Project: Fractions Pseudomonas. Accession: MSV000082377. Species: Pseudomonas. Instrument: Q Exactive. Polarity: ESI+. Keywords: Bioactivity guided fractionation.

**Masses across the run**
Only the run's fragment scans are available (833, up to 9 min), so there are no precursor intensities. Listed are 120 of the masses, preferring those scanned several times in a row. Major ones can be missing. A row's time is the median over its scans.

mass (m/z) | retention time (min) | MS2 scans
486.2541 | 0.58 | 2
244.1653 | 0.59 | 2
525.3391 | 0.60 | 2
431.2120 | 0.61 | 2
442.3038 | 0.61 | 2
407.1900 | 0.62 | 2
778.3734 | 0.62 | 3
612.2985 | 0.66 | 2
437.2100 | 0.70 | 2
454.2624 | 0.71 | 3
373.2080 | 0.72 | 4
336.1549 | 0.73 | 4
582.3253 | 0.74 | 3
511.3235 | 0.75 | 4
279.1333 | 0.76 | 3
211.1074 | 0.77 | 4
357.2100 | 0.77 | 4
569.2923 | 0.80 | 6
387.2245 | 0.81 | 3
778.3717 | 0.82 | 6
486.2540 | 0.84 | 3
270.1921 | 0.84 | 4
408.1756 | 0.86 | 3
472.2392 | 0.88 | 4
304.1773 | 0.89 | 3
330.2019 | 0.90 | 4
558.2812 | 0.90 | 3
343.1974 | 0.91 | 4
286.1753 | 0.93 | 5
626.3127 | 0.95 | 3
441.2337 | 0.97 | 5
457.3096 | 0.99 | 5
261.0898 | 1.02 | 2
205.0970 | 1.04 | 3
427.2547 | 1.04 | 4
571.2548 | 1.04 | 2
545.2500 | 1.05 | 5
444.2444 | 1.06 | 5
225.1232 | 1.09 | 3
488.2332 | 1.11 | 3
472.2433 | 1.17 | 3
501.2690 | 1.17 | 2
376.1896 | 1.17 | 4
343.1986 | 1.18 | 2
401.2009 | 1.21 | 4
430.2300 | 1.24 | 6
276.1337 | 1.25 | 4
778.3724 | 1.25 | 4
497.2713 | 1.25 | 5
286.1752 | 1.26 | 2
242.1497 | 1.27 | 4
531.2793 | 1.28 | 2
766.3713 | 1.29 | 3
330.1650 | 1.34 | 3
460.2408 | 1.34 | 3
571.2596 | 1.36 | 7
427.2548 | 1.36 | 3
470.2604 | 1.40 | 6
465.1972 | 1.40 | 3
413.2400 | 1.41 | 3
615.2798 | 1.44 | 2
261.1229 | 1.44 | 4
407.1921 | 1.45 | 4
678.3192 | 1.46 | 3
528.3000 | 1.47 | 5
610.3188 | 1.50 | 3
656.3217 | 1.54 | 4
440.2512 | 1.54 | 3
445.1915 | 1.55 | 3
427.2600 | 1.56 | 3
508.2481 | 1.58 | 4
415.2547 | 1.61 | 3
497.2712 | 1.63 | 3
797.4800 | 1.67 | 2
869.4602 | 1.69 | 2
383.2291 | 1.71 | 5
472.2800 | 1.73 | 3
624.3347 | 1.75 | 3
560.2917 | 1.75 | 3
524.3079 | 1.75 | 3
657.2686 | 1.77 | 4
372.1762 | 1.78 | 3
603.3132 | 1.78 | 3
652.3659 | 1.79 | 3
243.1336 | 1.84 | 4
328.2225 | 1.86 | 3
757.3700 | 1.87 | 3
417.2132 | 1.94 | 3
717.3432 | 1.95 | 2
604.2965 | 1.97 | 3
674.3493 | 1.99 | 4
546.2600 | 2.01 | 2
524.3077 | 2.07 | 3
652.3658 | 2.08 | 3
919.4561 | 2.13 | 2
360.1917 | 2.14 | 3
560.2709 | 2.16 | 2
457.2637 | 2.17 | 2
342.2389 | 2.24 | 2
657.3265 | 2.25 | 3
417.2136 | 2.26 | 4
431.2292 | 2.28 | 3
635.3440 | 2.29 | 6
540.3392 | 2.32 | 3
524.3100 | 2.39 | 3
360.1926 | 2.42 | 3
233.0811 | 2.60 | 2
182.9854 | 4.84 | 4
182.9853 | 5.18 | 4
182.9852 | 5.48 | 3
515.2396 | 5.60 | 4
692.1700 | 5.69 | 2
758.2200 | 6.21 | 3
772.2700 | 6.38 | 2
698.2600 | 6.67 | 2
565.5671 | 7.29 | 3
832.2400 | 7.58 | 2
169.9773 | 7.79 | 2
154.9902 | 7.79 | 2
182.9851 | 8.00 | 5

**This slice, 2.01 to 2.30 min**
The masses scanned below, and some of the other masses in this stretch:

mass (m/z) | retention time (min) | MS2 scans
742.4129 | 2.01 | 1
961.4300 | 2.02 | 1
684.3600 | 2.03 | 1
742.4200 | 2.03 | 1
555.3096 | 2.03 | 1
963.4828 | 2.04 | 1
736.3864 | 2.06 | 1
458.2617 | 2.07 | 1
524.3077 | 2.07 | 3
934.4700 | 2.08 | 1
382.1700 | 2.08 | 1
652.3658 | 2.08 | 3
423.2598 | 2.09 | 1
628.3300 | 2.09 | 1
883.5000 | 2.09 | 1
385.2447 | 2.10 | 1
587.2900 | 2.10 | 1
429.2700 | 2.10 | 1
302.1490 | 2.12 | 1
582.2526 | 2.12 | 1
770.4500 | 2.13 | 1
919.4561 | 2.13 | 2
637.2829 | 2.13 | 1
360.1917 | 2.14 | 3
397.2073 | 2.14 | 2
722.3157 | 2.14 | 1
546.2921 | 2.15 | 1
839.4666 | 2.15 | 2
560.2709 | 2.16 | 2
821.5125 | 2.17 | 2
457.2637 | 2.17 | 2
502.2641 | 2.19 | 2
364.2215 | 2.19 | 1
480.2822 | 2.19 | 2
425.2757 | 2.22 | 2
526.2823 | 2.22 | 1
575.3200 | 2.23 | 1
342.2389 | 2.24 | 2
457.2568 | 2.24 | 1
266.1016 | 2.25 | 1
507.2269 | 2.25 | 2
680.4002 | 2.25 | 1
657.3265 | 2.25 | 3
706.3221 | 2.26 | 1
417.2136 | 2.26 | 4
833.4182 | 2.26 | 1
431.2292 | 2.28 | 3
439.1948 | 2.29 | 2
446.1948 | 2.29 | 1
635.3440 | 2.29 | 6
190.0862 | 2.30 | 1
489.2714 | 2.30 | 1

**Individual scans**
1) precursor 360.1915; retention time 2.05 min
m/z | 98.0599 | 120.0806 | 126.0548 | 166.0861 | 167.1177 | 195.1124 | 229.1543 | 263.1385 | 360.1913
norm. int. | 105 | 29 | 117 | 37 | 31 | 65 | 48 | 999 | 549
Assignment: [M+H]+ of C19H25N3O4; a weak lead is Pro-Pro-Phe, O=C(O)C(Cc1ccccc1)NC(=O)C1CCCN1C(=O)C1CCCN1 or something close to it. Class: Polypeptides.
Peaks:
  360.1913 precursor
  263.1385 C14H19N2O3+ (C5H7NO lost)
  229.1543 C11H21N2O3+ (C8H5NO lost)
  195.1124 C10H15N2O2+ (C9H11NO2 lost)
  126.0548 C6H8NO2+
  98.0599 C5H8NO+

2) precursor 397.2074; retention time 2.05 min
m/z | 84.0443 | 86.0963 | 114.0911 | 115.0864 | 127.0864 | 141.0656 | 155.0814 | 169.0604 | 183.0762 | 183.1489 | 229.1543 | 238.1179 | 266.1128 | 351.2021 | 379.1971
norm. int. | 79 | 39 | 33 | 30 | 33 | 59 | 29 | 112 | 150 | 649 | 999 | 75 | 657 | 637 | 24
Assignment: Ion C18H29N4O6+, likely [M+H]+ of C18H28N4O6; structure open. Class: Polypeptides.
Peaks:
  351.2021 C17H27N4O4+ (CH2O2 lost)
  266.1128 C12H16N3O4+ (C6H13NO2 lost)
  238.1179 C11H16N3O3+ (C7H13NO3 lost)
  229.1543 C11H21N2O3+ (C7H8N2O3 lost)
  183.1489 C10H19N2O+
  183.0762 C8H11N2O3+
  169.0604 C7H9N2O3+
  141.0656 C6H9N2O2+
  84.0443 C4H6NO+
Chance of each structure for C18H28N4O6 [M+H]+:
  CCC(C)C(NC(=O)C1CCCN1C(=O)CNC(=O)C1CCC(=O)N1)C(=O)O (in silico) (18%)
  CC(C)CC(NC(=O)C1CCCN1C(=O)CNC(=O)C1CCC(=O)N1)C(=O)O (in silico) (5%)
  not listed (77%)

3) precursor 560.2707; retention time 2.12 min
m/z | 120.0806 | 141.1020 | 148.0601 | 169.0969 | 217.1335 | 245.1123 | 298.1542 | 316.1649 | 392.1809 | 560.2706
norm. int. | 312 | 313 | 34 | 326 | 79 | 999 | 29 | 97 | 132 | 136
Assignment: [M+H]+ of C27H37N5O8; probably CC(N)C(=O)N1CCCC1C(=O)NC(Cc1ccccc1)C(=O)N1CCCC1C(=O)NC(CCC(=O)O)C(=O)O or a near isomer. Class: Polypeptides.
Peaks:
  560.2706 precursor
  392.1809 C19H26N3O6+ (C8H12N2O2 lost)
  316.1649 C17H22N3O3+
  245.1123 C10H17N2O5+
  217.1335 C13H17N2O+
  169.0969 C8H13N2O2+
  141.1020 C7H13N2O+
  120.0806 C8H10N+

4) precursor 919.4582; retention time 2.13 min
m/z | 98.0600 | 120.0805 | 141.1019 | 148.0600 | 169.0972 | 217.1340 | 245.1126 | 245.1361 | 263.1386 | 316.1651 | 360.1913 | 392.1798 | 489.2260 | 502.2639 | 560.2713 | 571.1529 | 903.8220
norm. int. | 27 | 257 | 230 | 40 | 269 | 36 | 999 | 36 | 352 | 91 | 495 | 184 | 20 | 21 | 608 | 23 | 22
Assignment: Ion C46H63N8O12+, likely [M+H]+ of C46H62N8O12; structure open.
Peaks:
  316.1651 C17H22N3O3+
  263.1386 C14H19N2O3+
  169.0972 C8H13N2O2+
  141.1019 C7H13N2O+
  120.0805 C8H10N+

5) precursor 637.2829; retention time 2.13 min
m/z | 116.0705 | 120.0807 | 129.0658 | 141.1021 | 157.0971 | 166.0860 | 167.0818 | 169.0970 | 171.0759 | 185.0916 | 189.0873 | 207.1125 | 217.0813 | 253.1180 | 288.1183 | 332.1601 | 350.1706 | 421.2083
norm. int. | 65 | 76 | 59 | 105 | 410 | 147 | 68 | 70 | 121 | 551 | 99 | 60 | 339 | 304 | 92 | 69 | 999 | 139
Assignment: Ion C28H41N6O11+, likely [M+H]+ of C28H40N6O11; structure open. Class: Polypeptides.
Peaks:
  350.1706 C17H24N3O5+
  332.1601 C17H22N3O4+
  288.1183 C11H18N3O6+
  207.1125 C11H15N2O2+
  185.0916 C8H13N2O3+
  171.0759 C7H11N2O3+
  169.0970 C8H13N2O2+
  167.0818 C8H11N2O2+
  166.0860 C9H12NO2+
  157.0971 C7H13N2O2+
  141.1021 C7H13N2O+
  129.0658 C5H9N2O2+
  120.0807 C8H10N+
  116.0705 C5H10NO2+
Chance of each structure for C28H40N6O11 [M+H]+:
  CC(NC(=O)C(CC(=O)O)NC(=O)C(N)C(C)O)C(=O)N1CCCC1C(=O)NC(CO)C(=O)NC(Cc1ccccc1)C(=O)O (in silico) (10%)
  not listed (90%)

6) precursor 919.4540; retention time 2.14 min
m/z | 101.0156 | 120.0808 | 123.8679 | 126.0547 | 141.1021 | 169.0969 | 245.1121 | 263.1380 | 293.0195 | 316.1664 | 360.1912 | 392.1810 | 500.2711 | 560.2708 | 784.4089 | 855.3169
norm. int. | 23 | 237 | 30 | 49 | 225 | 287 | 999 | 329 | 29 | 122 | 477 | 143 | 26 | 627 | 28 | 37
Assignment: Ion C46H63N8O12+, likely [M+H]+ of C46H62N8O12; structure open.
Peaks:
  316.1664 C17H22N3O3+
  169.0969 C8H13N2O2+
  141.1021 C7H13N2O+
  126.0547 C6H8NO2+
  120.0808 C8H10N+

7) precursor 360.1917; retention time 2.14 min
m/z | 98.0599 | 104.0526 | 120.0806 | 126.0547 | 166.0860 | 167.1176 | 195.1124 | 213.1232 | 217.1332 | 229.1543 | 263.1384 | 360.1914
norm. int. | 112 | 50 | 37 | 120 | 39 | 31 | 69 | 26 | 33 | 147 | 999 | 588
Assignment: [M+H]+ of C19H25N3O4; a weak lead is Pro-Pro-Phe, O=C(O)C(Cc1ccccc1)NC(=O)C1CCCN1C(=O)C1CCCN1 or something close to it. Class: Polypeptides.
Peaks:
  360.1914 precursor
  263.1384 C14H19N2O3+ (C5H7NO lost)
  229.1543 C11H21N2O3+ (C8H5NO lost)
  195.1124 C10H15N2O2+ (C9H11NO2 lost)
  126.0547 C6H8NO2+
  98.0599 C5H8NO+

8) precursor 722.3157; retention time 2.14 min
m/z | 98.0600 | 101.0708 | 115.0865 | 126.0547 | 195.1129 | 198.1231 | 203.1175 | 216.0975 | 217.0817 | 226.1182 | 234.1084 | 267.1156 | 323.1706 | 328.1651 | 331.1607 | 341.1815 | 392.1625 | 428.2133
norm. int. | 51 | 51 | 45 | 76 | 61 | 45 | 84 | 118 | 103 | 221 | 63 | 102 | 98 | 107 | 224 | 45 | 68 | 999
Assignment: Tentative composition C32H48N7O10S+.
Peaks:
  226.1182 C10H16N3O3+
  203.1175 C12H15N2O+
  198.1231 C9H16N3O2+
  195.1129 C10H15N2O2+
  126.0547 C6H8NO2+
  115.0865 C5H11N2O+
  101.0708 C4H9N2O+
  98.0600 C5H8NO+
Chance of each structure for C32H47N7O10S [M+H]+:
  CS(=O)CCC(N)C(=O)NC(Cc1ccccc1)C(=O)N1CCCC1C(=O)N1CCCC1C(=O)NC(CCC(N)=O)C(=O)NC(CO)C(=O)O (in silico) (10%)
  not listed (90%)

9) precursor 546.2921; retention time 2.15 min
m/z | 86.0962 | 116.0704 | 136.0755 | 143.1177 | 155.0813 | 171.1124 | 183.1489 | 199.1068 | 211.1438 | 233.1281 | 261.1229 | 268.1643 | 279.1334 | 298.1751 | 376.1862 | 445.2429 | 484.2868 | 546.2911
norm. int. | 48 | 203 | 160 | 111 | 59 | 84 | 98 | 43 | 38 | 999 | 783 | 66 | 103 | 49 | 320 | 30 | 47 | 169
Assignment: Ion C27H40N5O7+, likely [M+H]+ of C27H39N5O7; structure open.
Peaks:
  546.2911 precursor
  376.1862 C19H26N3O5+ (C8H14N2O2 lost)
  298.1751 C14H24N3O4+
  279.1334 C14H19N2O4+
  268.1643 C13H22N3O3+
  261.1229 C14H17N2O3+
  233.1281 C13H17N2O2+
  199.1068 C9H15N2O3+
  183.1489 C10H19N2O+
  171.1124 C8H15N2O2+
  155.0813 C7H11N2O2+
  143.1177 C7H15N2O+
  136.0755 C8H10NO+
  116.0704 C5H10NO2+
  86.0962 C5H12N+
Chance of each structure for C27H39N5O7 [M+H]+:
  CC(N)C(=O)NC(C(=O)N1CCCC1C(=O)NC(Cc1ccc(O)cc1)C(=O)N1CCCC1C(=O)O)C(C)C (9%)
  CCC(C)C(NC(=O)CN)C(=O)N1CCCC1C(=O)NC(Cc1ccc(O)cc1)C(=O)N1CCCC1C(=O)O (in silico) (3%)
  not listed (88%)

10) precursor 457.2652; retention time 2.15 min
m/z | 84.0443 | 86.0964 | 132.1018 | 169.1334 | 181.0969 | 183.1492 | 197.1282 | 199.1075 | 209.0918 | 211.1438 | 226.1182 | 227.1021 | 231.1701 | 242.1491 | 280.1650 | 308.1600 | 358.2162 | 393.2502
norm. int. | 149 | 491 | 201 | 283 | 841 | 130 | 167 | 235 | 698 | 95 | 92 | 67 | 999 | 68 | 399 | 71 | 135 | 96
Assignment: Ion C21H37N4O7+, likely [M+H]+ of C21H36N4O7; structure open.
Peaks:
  393.2502 C20H33N4O4+ (CH2O2 + H2O lost)
  308.1600 C15H22N3O4+ (C6H15NO3 lost)
  280.1650 C14H22N3O3+ (C7H15NO4 lost)
  242.1491 C11H20N3O3+
  231.1701 C11H23N2O3+
  227.1021 C10H15N2O4+
  226.1182 C10H16N3O3+
  211.1438 C11H19N2O2+
  209.0918 C10H13N2O3+
  199.1075 C9H15N2O3+
  197.1282 C10H17N2O2+
  183.1492 C10H19N2O+
  181.0969 C9H13N2O2+
  169.1334 C9H17N2O+
  132.1018 C6H14NO2+
  86.0964 C5H12N+
  84.0443 C4H6NO+
Chance of each structure for C21H36N4O7 [M+H]+:
  CC(C)CC(NC(=O)C(NC(=O)C1CCCN1C(=O)C(N)CCC(=O)O)C(C)C)C(=O)O (in silico) (6%)
  CCC(C)C(NC(=O)C(NC(=O)C1CCCN1C(=O)C(N)CCC(=O)O)C(C)C)C(=O)O (in silico) (5%)
  not listed (89%)

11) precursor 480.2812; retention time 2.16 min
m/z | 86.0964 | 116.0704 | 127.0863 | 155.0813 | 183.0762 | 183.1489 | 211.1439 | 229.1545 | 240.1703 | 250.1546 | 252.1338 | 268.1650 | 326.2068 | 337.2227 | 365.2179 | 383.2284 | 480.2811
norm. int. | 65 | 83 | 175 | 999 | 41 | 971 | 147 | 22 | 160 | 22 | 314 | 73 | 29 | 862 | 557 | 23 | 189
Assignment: [M+H]+ of C23H37N5O6; a weak lead is CCC(C)C(NC(=O)C1CCCN1C(=O)CNC(=O)C1CCCN1)C(=O)N1CCCC1C(=O)O or something close to it. Class: Polypeptides.
Peaks:
  480.2811 precursor
  365.2179 C18H29N4O4+ (C5H9NO2 lost)
  337.2227 C17H29N4O3+ (C6H9NO3 lost)
  268.1650 C13H22N3O3+
  252.1338 C12H18N3O3+
  240.1703 C12H22N3O2+
  211.1439 C11H19N2O2+
  183.1489 C10H19N2O+
  183.0762 C8H11N2O3+
  155.0813 C7H11N2O2+
  127.0863 C6H11N2O+
  116.0704 C5H10NO2+
  86.0964 C5H12N+

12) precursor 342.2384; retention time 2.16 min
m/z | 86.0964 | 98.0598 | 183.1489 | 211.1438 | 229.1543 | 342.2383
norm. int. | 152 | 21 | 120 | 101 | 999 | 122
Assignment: Putatively diprotin A (C17H31N3O4, [M+H]+): CCC(C)C(N)C(=O)N1CCCC1C(=O)NC(C(=O)O)C(C)CC Stereochemistry is not determined. Compound class: Organic acids and derivatives > Carboxylic acids and derivatives.
Peaks:
  342.2383 precursor
  229.1543 C11H21N2O3+ (C6H11NO lost)
  211.1438 C11H19N2O2+ (C6H13NO2 lost)
  183.1489 C10H19N2O+ (C7H13NO3 lost)
  98.0598 C5H8NO+
  86.0964 C5H12N+

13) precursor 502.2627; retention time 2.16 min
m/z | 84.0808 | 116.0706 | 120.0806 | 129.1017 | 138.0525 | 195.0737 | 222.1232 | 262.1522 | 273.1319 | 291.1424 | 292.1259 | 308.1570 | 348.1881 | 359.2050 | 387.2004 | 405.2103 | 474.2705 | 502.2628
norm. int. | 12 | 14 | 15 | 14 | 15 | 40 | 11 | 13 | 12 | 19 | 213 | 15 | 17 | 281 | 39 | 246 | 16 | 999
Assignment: Comes out with scan 11, and together they fit one molecule, C23H37N5O6, as [M+H]+ there and [M+Na]+ here. So this ion is probably C23H37N5NaO6+.
Peaks:
  502.2628 precursor
  474.2705 C22H37N5NaO5+ (CO lost)
  138.0525 C5H9NNaO2+
  129.1017 C6H13N2O+
  120.0806 C8H10N+
  116.0706 C5H10NO2+
  84.0808 C5H10N+
Chance of each structure for C23H37N5O6 [M+Na]+:
  CCC(C)C(NC(=O)C1CCCN1C(=O)CNC(=O)C1CCCN1)C(=O)N1CCCC1C(=O)O (18%)
  not listed (82%)

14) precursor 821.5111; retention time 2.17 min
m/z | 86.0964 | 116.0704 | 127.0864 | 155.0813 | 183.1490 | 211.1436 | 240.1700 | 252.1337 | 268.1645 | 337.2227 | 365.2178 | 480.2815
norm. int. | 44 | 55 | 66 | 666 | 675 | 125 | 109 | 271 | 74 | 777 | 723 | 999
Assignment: Ion C40H69N8O10+, likely [2M+H]+ of C20H34N4O5; structure open. This ion alone may not settle the call.
Peaks:
  268.1645 C13H22N3O3+
  252.1337 C12H18N3O3+
  240.1700 C12H22N3O2+
  211.1436 C11H19N2O2+
  183.1490 C10H19N2O+
  155.0813 C7H11N2O2+
  127.0864 C6H11N2O+
  116.0704 C5H10NO2+
  86.0964 C5H12N+

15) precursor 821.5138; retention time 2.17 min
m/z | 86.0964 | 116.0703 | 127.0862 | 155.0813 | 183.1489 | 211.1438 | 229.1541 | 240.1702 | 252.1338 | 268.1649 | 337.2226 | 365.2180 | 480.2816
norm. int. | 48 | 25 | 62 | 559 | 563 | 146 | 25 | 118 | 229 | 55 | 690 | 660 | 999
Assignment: Ion C40H69N8O10+, likely [2M+H]+ of C20H34N4O5; structure open. This ion alone may not settle the call.
Peaks:
  268.1649 C13H22N3O3+
  252.1338 C12H18N3O3+
  240.1702 C12H22N3O2+
  211.1438 C11H19N2O2+
  183.1489 C10H19N2O+
  155.0813 C7H11N2O2+
  127.0862 C6H11N2O+
  86.0964 C5H12N+

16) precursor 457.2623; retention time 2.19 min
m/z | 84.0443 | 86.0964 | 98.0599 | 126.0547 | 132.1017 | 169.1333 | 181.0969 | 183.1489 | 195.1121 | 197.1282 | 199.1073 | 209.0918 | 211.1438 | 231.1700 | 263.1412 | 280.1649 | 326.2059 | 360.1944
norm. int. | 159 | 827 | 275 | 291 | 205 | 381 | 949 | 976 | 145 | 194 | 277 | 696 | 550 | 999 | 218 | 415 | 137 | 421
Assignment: Ion C21H37N4O7+, likely [M+H]+ of C21H36N4O7; structure open.
Peaks:
  326.2059 C16H28N3O4+ (C5H9NO3 lost)
  280.1649 C14H22N3O3+ (C7H15NO4 lost)
  263.1412 C19H19O+
  231.1700 C11H23N2O3+
  211.1438 C11H19N2O2+
  209.0918 C10H13N2O3+
  199.1073 C9H15N2O3+
  197.1282 C10H17N2O2+
  195.1121 C10H15N2O2+
  183.1489 C10H19N2O+
  181.0969 C9H13N2O2+
  169.1333 C9H17N2O+
  132.1017 C6H14NO2+
  126.0547 C6H8NO2+
  98.0599 C5H8NO+
  86.0964 C5H12N+
  84.0443 C4H6NO+
Chance of each structure for C21H36N4O7 [M+H]+:
  CC(C)CC(NC(=O)C(NC(=O)C1CCCN1C(=O)C(N)CCC(=O)O)C(C)C)C(=O)O (in silico) (6%)
  CCC(C)C(NC(=O)C(NC(=O)C1CCCN1C(=O)C(N)CCC(=O)O)C(C)C)C(=O)O (in silico) (5%)
  not listed (89%)

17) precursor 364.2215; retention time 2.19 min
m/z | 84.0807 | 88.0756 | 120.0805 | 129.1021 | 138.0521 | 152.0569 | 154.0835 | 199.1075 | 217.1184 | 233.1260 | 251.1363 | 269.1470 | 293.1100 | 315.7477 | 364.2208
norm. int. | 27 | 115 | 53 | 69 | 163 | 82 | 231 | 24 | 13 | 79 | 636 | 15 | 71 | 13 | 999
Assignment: Appears at about the same time as scan 12, and the two masses fit one molecule, C17H31N3O4, as [M+H]+ there and [M+Na]+ here. That would make the ion C17H31N3NaO4+.
Peaks:
  364.2208 precursor
  251.1363 C11H20N2NaO3+ (C6H11NO lost)
  233.1260 C11H18N2NaO2+ (C6H13NO2 lost)
  154.0835 C6H13NNaO2+
  138.0521 C5H9NNaO2+
  129.1021 C6H13N2O+
  120.0805 C8H10N+
  88.0756 C4H10NO+
  84.0807 C5H10N+
Chance of each structure for C17H31N3O4 [M+Na]+:
  diprotin A, CCC(C)C(N)C(=O)N1CCCC1C(=O)NC(C(=O)O)C(C)CC (13%)
  not listed (87%)

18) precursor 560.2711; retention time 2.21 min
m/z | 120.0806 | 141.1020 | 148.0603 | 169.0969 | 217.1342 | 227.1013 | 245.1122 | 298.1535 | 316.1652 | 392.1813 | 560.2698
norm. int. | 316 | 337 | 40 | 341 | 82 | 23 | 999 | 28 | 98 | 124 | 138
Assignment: [M+H]+ of C27H37N5O8; probably CC(N)C(=O)N1CCCC1C(=O)NC(Cc1ccccc1)C(=O)N1CCCC1C(=O)NC(CCC(=O)O)C(=O)O or a near isomer. Class: Polypeptides.
Peaks:
  560.2698 precursor
  392.1813 C19H26N3O6+ (C8H12N2O2 lost)
  316.1652 C17H22N3O3+
  245.1122 C10H17N2O5+
  217.1342 C13H17N2O+
  169.0969 C8H13N2O2+
  141.1020 C7H13N2O+
  120.0806 C8H10N+

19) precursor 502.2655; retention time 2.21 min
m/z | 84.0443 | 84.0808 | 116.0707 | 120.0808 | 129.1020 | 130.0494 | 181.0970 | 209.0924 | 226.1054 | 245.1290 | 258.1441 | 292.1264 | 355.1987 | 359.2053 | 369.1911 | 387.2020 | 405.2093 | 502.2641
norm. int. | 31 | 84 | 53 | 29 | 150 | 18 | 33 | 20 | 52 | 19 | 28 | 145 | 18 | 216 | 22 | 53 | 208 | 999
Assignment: Elutes with scan 11, and together they fit one molecule, C23H37N5O6, as [M+H]+ there and [M+Na]+ here. The ion is then C23H37N5NaO6+.
Peaks:
  502.2641 precursor
  405.2093 C18H30N4NaO5+ (C5H7NO lost)
  181.0970 C9H13N2O2+
  130.0494 C5H8NO3+
  129.1020 C6H13N2O+
  120.0808 C8H10N+
  116.0707 C5H10NO2+
  84.0808 C5H10N+
  84.0443 C4H6NO+
Chance of each structure for C23H37N5O6 [M+Na]+:
  CCC(C)C(NC(=O)C1CCCN1C(=O)CNC(=O)C1CCCN1)C(=O)N1CCCC1C(=O)O (18%)
  not listed (82%)

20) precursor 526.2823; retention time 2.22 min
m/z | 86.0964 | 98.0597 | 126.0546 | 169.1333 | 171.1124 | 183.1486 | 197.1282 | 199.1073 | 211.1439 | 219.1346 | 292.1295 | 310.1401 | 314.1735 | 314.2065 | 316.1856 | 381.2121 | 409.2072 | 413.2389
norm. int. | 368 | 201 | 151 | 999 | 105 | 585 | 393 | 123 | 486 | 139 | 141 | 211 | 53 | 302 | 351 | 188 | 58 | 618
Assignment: Tentative composition C24H40N5O8+. A better scan would help confirm this.
Peaks:
  413.2389 C19H33N4O6+ (C5H7NO2 lost)
  409.2072 C19H29N4O6+ (C5H11NO2 lost)
  381.2121 C18H29N4O5+ (C6H11NO3 lost)
  316.1856 C14H26N3O5+
  314.2065 C15H28N3O4+
  314.1735 C19H24NO3+
  310.1401 C14H20N3O5+
  292.1295 C14H18N3O4+
  219.1346 C9H19N2O4+
  211.1439 C11H19N2O2+
  199.1073 C9H15N2O3+
  197.1282 C10H17N2O2+
  183.1486 C10H19N2O+
  171.1124 C8H15N2O2+
  169.1333 C9H17N2O+
  126.0546 C6H8NO2+
  98.0597 C5H8NO+
  86.0964 C5H12N+
Chance of each structure for C24H39N5O8 [M+H]+:
  CC(C)C(NC(=O)C(NC(=O)C1CCCN1C(=O)C(NC(=O)C1CCC(=O)N1)C(C)O)C(C)C)C(=O)O (in silico) (10%)
  not listed (90%)

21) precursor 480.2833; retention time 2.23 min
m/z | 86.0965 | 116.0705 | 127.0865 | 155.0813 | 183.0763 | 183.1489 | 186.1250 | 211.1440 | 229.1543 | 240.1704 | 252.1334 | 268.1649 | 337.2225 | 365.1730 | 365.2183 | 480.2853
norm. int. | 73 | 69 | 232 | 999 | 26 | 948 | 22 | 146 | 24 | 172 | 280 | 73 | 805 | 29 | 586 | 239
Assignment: [M+H]+ of C23H37N5O6; a weak lead is CCC(C)C(NC(=O)C1CCCN1C(=O)CNC(=O)C1CCCN1)C(=O)N1CCCC1C(=O)O or something close to it. Class: Polypeptides.
Peaks:
  480.2853 precursor
  365.2183 C18H29N4O4+ (C5H9NO2 lost)
  337.2225 C17H29N4O3+ (C6H9NO3 lost)
  268.1649 C13H22N3O3+
  252.1334 C12H18N3O3+
  240.1704 C12H22N3O2+
  211.1440 C11H19N2O2+
  183.1489 C10H19N2O+
  155.0813 C7H11N2O2+
  127.0865 C6H11N2O+
  116.0705 C5H10NO2+
  86.0965 C5H12N+

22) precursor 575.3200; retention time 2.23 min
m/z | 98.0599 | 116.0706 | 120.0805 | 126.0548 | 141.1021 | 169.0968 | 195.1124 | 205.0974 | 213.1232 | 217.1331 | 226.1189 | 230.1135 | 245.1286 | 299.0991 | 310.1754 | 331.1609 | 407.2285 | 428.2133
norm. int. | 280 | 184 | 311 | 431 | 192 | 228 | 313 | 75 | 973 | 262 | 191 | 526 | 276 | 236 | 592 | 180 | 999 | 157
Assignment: Fragments with one fitting formula: 120.0805 C8H10N+, 116.0706 C5H10NO2+. Often a marker: 120.0805 (phenylalanine immonium); isomers are possible.

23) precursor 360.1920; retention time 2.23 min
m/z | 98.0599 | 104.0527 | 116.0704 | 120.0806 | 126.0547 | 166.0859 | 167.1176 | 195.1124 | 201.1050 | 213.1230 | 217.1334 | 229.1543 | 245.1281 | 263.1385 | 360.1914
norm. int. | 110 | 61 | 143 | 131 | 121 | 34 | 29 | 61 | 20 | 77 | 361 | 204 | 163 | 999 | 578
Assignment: [M+H]+ of C19H25N3O4; a weak lead is Pro-Pro-Phe, O=C(O)C(Cc1ccccc1)NC(=O)C1CCCN1C(=O)C1CCCN1 or something close to it.
Peaks:
  360.1914 precursor
  263.1385 C14H19N2O3+ (C5H7NO lost)
  245.1281 C14H17N2O2+ (C5H9NO2 lost)
  229.1543 C11H21N2O3+ (C8H5NO lost)
  217.1334 C13H17N2O+ (C6H9NO3 lost)
  213.1230 C10H17N2O3+ (C9H9NO lost)
  195.1124 C10H15N2O2+ (C9H11NO2 lost)
  126.0547 C6H8NO2+
  120.0806 C8H10N+
  116.0704 C5H10NO2+
  98.0599 C5H8NO+

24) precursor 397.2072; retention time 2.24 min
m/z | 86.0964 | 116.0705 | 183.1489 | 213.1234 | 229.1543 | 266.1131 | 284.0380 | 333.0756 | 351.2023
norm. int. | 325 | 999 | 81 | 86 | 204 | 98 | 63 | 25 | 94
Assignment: Ion C18H29N4O6+, likely [M+H]+ of C18H28N4O6; structure open. Class: Polypeptides. A better scan would help confirm this.
Peaks:
  351.2023 C17H27N4O4+ (CH2O2 lost)
  266.1131 C12H16N3O4+ (C6H13NO2 lost)
  229.1543 C11H21N2O3+ (C7H8N2O3 lost)
  213.1234 C10H17N2O3+ (C8H12N2O3 lost)
  183.1489 C10H19N2O+
  116.0705 C5H10NO2+
  86.0964 C5H12N+
Chance of each structure for C18H28N4O6 [M+H]+:
  CCC(C)C(NC(=O)C1CCCN1C(=O)CNC(=O)C1CCC(=O)N1)C(=O)O (in silico) (15%)
  CC(C)CC(NC(=O)C1CCCN1C(=O)CNC(=O)C1CCC(=O)N1)C(=O)O (in silico) (4%)
  not listed (81%)

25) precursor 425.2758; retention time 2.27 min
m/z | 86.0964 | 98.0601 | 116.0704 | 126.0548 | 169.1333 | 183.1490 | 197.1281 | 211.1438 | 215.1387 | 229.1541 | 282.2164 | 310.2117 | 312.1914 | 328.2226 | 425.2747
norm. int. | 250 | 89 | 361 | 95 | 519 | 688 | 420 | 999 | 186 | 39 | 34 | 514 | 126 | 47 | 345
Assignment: Ion C21H37N4O5+, likely [M+H]+ of C21H36N4O5; structure open.
Peaks:
  425.2747 precursor
  328.2226 C16H30N3O4+ (C5H7NO lost)
  312.1914 C15H26N3O4+ (C6H11NO lost)
  310.2117 C16H28N3O3+ (C5H9NO2 lost)
  215.1387 C10H19N2O3+
  211.1438 C11H19N2O2+
  197.1281 C10H17N2O2+
  183.1490 C10H19N2O+
  169.1333 C9H17N2O+
  126.0548 C6H8NO2+
  116.0704 C5H10NO2+
  98.0601 C5H8NO+
  86.0964 C5H12N+
Chance of each structure for C21H36N4O5 [M+H]+:
  CC(C)CC(N)C(=O)N1CCCC1C(=O)NC(C(=O)N1CCCC1C(=O)O)C(C)C (in silico) (14%)
  CCC(C)C(N)C(=O)N1CCCC1C(=O)NC(C(=O)N1CCCC1C(=O)O)C(C)C (in silico) (4%)
  not listed (82%)

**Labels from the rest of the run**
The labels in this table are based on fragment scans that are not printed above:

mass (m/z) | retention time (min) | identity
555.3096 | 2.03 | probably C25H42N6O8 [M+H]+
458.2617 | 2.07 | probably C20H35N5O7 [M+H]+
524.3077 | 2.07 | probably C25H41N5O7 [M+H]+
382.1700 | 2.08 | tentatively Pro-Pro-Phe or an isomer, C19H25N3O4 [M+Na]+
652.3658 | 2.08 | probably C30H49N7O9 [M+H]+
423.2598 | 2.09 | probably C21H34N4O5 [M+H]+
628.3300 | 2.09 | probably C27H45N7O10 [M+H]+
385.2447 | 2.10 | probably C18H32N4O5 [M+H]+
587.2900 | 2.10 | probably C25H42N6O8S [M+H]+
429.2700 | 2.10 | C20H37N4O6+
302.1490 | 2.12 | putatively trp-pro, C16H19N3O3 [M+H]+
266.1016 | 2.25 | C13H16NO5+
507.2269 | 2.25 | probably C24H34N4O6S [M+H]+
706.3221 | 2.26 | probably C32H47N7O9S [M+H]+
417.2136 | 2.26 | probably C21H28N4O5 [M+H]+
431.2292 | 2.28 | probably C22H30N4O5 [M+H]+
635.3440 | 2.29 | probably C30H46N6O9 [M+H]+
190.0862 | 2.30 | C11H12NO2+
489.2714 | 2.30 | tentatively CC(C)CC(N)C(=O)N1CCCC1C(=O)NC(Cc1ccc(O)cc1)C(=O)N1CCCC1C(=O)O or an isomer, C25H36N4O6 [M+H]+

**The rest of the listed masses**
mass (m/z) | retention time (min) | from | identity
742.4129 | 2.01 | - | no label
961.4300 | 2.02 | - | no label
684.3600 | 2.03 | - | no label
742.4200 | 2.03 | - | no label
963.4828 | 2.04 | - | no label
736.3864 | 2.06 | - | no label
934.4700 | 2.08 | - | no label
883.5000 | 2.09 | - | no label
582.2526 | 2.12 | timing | probably [M+Na]+ of the molecule that gives 560.2709 (C27H37N5O8)
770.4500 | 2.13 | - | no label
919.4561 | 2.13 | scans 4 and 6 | probably C46H62N8O12 [M+H]+
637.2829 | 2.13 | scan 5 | probably C28H40N6O11 [M+H]+
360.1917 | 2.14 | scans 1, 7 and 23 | tentatively Pro-Pro-Phe or an isomer, C19H25N3O4 [M+H]+
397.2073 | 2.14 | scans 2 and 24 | probably C18H28N4O6 [M+H]+
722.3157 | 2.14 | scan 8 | tentatively C32H48N7O10S+
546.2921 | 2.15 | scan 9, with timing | probably C27H39N5O7 [M+H]+, though it may just be [M+Na]+ of the molecule that gives 524.3077 (C25H41N5O7)
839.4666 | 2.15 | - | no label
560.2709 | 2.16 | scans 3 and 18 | likely CC(N)C(=O)N1CCCC1C(=O)NC(Cc1ccccc1)C(=O)N1CCCC1C(=O)NC(CCC(=O)O)C(=O)O or an isomer, C27H37N5O8 [M+H]+
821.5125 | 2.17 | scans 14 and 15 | probably C20H34N4O5 [2M+H]+
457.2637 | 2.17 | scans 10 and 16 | probably C21H36N4O7 [M+H]+
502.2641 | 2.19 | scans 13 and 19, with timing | probably [M+Na]+ of the molecule that gives 480.2822 (C23H37N5O6)
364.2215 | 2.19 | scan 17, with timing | probably [M+Na]+ of the molecule that gives 342.2389 (putatively diprotin A or an isomer)
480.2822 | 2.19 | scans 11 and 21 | tentatively CCC(C)C(NC(=O)C1CCCN1C(=O)CNC(=O)C1CCCN1)C(=O)N1CCCC1C(=O)O or an isomer, C23H37N5O6 [M+H]+
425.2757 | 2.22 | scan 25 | probably C21H36N4O5 [M+H]+
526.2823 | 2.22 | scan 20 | tentatively C24H40N5O8+
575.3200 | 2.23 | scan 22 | no label
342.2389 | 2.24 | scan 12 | putatively diprotin A or an isomer, C17H31N3O4 [M+H]+
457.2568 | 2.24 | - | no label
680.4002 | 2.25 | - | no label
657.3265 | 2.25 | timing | probably [M+Na]+ of the molecule that gives 635.3440 (C30H46N6O9)
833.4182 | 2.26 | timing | probably [2M+H]+ of the molecule that gives 417.2136 (C21H28N4O5)
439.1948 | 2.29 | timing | probably [M+Na]+ of the molecule that gives 417.2136 (C21H28N4O5)
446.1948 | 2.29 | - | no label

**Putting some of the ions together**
- At 2.16 min, 2 masses probably come from one molecule, likely CC(N)C(=O)N1CCCC1C(=O)NC(Cc1ccccc1)C(=O)N1CCCC1C(=O)NC(CCC(=O)O)C(=O)O or an isomer (C27H37N5O8): 560.2709 [M+H]+ and 582.2526 [M+Na]+.
- At 2.19 min, 2 masses probably come from one molecule, tentatively CCC(C)C(NC(=O)C1CCCN1C(=O)CNC(=O)C1CCCN1)C(=O)N1CCCC1C(=O)O or an isomer (C23H37N5O6): 480.2822 [M+H]+ and 502.2641 [M+Na]+.
- At 2.24 min, 2 masses probably come from one molecule, putatively diprotin A or an isomer (C17H31N3O4): 342.2389 [M+H]+ and 364.2215 [M+Na]+.
- At 2.26 min, 3 masses probably come from one molecule, C21H28N4O5: 417.2136 [M+H]+, 439.1948 [M+Na]+ and 833.4182 [2M+H]+.
- At 2.29 min, 2 masses probably come from one molecule, C30H46N6O9: 635.3440 [M+H]+ and 657.3265 [M+Na]+.